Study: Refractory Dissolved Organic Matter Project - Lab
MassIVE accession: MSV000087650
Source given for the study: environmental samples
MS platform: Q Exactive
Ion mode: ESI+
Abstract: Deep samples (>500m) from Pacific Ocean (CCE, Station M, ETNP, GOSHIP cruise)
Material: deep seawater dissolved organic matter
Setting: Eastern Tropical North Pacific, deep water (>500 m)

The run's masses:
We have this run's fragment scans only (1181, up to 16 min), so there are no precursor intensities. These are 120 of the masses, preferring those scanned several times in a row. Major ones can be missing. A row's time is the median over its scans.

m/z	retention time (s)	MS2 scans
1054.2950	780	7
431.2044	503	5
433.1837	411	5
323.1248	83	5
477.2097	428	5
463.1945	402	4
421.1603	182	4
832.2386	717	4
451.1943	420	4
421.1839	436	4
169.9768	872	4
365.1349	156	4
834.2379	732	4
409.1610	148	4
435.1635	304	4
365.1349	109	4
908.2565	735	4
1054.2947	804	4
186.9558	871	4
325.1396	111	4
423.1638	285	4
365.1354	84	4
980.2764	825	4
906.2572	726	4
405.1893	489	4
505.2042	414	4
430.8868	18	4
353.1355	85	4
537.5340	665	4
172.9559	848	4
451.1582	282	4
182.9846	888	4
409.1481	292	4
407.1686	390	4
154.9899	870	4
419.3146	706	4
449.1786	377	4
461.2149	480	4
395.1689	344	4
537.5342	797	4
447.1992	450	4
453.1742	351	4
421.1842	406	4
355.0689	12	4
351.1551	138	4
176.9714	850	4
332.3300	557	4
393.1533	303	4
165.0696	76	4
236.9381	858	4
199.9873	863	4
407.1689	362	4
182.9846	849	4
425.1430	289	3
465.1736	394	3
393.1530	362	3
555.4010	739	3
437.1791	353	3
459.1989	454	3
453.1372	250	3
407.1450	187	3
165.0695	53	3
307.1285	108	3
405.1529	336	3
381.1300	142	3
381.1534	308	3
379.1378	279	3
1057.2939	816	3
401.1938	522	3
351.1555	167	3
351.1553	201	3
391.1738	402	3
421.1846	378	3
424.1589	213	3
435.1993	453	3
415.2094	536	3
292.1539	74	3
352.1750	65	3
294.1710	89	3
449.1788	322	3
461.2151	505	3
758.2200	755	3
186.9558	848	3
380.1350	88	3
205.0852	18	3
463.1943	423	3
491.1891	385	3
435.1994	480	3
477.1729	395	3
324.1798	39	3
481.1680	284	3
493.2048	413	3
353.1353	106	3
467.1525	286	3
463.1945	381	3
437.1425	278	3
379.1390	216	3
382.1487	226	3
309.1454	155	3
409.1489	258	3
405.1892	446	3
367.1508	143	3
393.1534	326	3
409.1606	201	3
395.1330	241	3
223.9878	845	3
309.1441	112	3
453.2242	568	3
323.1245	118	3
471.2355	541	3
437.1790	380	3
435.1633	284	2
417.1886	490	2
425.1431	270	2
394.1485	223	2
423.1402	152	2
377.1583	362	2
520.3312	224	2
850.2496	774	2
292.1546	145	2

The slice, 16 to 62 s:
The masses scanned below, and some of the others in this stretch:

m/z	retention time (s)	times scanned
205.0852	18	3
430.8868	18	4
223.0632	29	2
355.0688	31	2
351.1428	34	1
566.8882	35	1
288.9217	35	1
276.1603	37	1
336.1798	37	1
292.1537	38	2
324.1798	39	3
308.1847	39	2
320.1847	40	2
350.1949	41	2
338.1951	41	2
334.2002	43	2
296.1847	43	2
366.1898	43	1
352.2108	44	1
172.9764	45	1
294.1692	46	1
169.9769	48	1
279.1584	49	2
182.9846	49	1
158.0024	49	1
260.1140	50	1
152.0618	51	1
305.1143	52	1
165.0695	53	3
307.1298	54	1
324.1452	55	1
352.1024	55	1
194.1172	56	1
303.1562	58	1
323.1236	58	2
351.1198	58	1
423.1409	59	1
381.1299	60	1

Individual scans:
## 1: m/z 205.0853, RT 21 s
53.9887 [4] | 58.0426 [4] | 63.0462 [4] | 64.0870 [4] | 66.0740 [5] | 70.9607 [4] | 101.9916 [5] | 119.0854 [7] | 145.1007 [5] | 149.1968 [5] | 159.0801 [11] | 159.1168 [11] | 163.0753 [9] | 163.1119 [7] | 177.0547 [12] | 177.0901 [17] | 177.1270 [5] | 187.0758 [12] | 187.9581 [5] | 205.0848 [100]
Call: The ion is C12H13O3+.

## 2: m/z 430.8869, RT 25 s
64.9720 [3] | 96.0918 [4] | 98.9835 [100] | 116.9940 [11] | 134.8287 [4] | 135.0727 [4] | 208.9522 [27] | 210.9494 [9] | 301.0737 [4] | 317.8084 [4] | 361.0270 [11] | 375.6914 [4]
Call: Reads as inorganic or metal-containing ion.

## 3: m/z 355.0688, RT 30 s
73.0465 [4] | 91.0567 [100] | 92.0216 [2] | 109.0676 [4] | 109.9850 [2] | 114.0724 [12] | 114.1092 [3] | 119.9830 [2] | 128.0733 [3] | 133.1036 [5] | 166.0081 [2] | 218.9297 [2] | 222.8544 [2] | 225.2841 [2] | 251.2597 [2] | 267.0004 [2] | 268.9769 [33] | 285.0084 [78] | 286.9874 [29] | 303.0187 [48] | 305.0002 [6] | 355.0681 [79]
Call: Reads as siloxane background ion. A better scan would help confirm this.

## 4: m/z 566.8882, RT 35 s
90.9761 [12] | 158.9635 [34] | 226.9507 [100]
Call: Reads as salt cluster ion.

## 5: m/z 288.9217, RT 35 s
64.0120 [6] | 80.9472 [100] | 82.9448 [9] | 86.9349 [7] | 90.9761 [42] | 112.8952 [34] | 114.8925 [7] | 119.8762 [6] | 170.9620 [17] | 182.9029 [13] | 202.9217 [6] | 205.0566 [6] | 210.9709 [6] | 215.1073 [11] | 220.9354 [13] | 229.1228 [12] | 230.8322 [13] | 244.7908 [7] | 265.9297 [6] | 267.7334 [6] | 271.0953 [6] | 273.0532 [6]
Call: Reads as inorganic or metal-containing ion.

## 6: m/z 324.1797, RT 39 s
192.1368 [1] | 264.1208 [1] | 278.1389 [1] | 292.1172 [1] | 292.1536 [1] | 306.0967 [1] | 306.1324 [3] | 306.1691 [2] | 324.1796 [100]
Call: Best ion formula, uncertain: C17H26NO5+. This ion alone may not settle the call.

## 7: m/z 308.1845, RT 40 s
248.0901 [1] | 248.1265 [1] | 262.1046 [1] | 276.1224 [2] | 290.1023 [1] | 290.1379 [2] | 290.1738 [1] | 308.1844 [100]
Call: Best ion formula, uncertain: C17H26NO4+. A better scan would help confirm this.

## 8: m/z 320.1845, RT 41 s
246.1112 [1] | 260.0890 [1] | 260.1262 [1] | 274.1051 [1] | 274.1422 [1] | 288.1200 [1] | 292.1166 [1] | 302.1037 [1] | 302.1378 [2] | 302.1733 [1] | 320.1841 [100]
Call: Best ion formula, uncertain: C18H26NO4+. A better scan would help confirm this.

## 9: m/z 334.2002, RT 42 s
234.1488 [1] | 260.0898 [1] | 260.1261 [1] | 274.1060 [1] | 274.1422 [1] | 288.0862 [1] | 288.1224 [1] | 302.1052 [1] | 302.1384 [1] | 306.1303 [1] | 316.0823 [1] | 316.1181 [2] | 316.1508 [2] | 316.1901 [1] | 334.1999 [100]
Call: Best ion formula, uncertain: C19H28NO4+. A better scan would help confirm this.

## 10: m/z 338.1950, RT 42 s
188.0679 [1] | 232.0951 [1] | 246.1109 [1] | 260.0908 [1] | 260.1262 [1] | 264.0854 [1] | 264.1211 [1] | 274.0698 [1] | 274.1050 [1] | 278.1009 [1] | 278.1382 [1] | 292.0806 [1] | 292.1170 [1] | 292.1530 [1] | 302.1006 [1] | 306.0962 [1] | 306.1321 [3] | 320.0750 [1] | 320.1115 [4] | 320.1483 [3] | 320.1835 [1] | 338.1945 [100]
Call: Best ion formula, uncertain: C18H28NO5+. This ion alone may not settle the call.

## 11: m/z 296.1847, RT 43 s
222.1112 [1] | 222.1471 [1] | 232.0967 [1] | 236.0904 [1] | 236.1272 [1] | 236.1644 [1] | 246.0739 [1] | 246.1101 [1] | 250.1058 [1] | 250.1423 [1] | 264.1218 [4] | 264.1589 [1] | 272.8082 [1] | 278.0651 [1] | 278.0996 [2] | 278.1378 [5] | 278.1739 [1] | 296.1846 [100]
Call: The ion is C16H26NO4+. This ion alone may not settle the call.

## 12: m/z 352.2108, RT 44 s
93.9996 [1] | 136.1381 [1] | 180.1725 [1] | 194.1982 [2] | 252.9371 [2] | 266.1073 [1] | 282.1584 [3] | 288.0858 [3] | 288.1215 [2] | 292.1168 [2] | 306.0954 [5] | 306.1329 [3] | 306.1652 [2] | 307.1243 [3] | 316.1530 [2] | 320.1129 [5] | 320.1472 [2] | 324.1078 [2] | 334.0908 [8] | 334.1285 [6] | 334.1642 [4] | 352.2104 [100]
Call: Best ion formula, uncertain: C19H30NO5+. This ion alone may not settle the call.

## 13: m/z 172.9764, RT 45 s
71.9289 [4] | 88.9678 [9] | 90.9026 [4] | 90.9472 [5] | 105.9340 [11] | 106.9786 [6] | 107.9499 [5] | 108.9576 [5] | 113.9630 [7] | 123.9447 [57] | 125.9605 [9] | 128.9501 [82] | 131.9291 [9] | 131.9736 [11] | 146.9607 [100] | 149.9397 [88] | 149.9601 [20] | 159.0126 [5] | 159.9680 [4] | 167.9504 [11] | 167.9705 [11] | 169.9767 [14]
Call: Reads as inorganic or metal-containing ion.

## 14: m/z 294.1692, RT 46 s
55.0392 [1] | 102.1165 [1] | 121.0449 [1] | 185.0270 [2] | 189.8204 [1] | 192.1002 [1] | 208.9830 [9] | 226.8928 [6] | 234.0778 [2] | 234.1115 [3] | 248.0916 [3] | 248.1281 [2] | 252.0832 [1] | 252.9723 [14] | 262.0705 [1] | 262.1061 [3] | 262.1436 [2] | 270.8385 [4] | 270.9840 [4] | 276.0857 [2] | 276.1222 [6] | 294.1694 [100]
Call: Best ion formula, uncertain: C16H24NO4+. This ion alone may not settle the call.

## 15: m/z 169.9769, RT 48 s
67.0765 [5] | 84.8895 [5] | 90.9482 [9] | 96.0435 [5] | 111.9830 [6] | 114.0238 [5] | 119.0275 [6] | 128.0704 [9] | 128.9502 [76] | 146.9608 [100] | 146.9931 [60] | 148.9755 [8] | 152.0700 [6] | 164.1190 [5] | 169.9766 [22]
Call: Reads as inorganic or metal-containing ion.

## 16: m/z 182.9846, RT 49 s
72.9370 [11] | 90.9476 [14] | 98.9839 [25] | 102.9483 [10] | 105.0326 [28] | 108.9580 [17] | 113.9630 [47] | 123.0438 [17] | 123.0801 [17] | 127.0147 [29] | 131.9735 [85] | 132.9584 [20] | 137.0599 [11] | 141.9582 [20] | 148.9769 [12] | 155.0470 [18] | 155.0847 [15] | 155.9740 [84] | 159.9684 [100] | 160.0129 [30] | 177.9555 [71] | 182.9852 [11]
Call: Reads as inorganic or metal-containing ion.

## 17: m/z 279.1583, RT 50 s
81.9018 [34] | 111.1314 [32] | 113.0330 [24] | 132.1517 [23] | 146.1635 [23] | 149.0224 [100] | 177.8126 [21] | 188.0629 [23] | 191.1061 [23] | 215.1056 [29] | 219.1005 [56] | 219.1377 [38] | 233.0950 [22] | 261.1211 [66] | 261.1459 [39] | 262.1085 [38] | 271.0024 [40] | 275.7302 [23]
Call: Ion C16H23O4+, likely [M+H]+ of C16H22O4; structure open.

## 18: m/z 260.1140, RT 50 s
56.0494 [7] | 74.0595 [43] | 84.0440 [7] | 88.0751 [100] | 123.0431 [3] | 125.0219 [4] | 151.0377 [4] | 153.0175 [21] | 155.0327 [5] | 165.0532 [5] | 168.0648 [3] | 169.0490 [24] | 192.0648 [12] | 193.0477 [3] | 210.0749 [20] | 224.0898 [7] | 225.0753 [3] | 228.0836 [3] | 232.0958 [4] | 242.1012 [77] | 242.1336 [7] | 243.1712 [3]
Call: By mass alone: 169.0490 C8H9O4+, 88.0751 C4H10NO+, 84.0440 C4H6NO+, 74.0595 C3H8NO+, 56.0494 C3H6N+.

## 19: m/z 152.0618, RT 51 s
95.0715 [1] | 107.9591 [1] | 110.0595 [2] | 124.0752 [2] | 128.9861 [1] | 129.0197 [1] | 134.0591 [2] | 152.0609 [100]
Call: No annotation.

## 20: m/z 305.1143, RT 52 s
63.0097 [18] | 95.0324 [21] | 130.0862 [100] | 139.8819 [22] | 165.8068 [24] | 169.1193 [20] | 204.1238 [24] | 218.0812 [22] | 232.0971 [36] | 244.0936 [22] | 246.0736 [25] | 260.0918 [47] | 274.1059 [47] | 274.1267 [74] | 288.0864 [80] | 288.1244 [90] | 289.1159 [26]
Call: Mass differences fit NH3 to 288.0864, CH3NO to 260.0918. By mass alone: 130.0862 C6H12NO2+.

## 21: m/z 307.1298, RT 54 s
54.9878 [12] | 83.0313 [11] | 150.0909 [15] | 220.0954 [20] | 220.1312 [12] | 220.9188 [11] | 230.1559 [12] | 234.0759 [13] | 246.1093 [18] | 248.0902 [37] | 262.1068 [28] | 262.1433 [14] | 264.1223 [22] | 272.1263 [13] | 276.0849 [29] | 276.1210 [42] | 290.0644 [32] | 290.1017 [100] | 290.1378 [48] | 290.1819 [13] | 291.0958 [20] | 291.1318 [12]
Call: Mass differences fit NH3 to 290.1017, HNCO to 264.1223, CH3NO to 262.1068. By mass alone: 150.0909 C9H12NO+.

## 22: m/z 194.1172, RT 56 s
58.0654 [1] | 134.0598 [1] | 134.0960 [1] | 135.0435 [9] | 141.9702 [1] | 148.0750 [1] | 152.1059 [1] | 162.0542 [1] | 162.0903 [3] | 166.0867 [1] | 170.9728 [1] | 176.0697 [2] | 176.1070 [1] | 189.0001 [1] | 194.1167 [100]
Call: Ion C11H16NO2+, likely [M+H]+ of C11H15NO2; structure open.
Peak formulas, by exact mass:
  194.1167 C11H16NO2+ (precursor)
  176.1070 C11H14NO+ loss of H2O
  162.0903 C10H12NO+ loss of CH4O
  152.1059 C9H14NO+ loss of C2H2O
  148.0750 C9H10NO+ loss of C2H6O
  135.0435 C8H7O2+ loss of C3H9N
  134.0960 C9H12N+ loss of C2H4O2
  134.0598 C8H8NO+ loss of C3H8O
  58.0654 C3H8N+

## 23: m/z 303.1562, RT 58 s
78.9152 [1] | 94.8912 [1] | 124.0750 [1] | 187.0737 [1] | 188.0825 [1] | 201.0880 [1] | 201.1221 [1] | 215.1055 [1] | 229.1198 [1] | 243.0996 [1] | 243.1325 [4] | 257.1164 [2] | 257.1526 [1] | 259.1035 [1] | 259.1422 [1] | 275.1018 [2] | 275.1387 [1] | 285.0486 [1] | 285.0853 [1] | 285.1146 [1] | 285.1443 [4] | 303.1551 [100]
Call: Best ion formula, uncertain: C16H24NaO4+.

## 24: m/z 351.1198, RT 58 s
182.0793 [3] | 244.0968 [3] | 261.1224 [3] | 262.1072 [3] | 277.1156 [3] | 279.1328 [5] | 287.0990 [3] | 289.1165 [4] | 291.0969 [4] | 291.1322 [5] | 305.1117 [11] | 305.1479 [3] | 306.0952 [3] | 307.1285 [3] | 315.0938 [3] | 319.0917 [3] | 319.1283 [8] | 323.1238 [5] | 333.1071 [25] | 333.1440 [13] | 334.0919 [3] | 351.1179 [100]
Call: Mass differences fit NH3 to 334.0919, CO to 323.1238, CO2 to 307.1285.

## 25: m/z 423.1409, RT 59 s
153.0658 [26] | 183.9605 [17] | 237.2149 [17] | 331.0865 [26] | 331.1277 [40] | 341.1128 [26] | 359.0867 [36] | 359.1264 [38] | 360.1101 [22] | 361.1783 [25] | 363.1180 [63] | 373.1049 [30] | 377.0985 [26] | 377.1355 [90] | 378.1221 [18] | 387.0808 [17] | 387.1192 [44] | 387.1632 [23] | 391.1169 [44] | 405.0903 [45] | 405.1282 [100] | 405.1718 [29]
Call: Mass differences fit 2 H2O to 387.1192, CH2O2 to 377.1355, C2H6O to 377.0985, C2H4O2 to 363.1180.

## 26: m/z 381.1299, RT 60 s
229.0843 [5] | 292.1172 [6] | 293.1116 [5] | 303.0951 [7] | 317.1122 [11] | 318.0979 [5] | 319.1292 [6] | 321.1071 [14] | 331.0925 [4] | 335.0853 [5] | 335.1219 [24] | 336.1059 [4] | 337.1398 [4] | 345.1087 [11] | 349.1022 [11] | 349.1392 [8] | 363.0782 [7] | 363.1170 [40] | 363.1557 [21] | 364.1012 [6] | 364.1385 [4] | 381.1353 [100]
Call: Reads as metal adduct ion.

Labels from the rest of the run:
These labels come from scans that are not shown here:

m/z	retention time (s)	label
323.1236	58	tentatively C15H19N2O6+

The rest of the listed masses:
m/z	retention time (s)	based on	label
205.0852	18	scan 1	probably C12H13O3+
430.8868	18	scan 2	probably an inorganic or metal-containing ion
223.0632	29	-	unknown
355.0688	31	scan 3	probably a siloxane background ion
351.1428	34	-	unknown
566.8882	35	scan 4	probably a salt cluster ion
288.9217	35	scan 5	probably an inorganic or metal-containing ion
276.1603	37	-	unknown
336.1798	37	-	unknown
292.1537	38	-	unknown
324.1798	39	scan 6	tentatively C17H26NO5+
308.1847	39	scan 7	tentatively C17H26NO4+
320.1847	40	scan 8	tentatively C18H26NO4+
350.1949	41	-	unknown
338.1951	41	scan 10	tentatively C18H28NO5+
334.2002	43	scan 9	tentatively C19H28NO4+
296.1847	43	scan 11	probably C16H26NO4+
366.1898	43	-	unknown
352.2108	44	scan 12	tentatively C19H30NO5+
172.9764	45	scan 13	probably an inorganic or metal-containing ion
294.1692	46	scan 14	tentatively C16H24NO4+
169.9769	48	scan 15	probably an inorganic or metal-containing ion
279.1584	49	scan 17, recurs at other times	probably C16H22O4 [M+H]+ (perhaps background, or a peak's tail)
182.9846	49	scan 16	probably an inorganic or metal-containing ion
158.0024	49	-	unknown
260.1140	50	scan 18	unknown
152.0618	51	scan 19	unknown
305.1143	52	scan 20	unknown
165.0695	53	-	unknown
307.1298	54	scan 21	unknown
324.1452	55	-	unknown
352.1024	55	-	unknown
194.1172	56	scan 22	probably C11H15NO2 [M+H]+
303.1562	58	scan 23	tentatively C16H24NaO4+
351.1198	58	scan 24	unknown
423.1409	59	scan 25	unknown
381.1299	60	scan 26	probably a metal adduct ion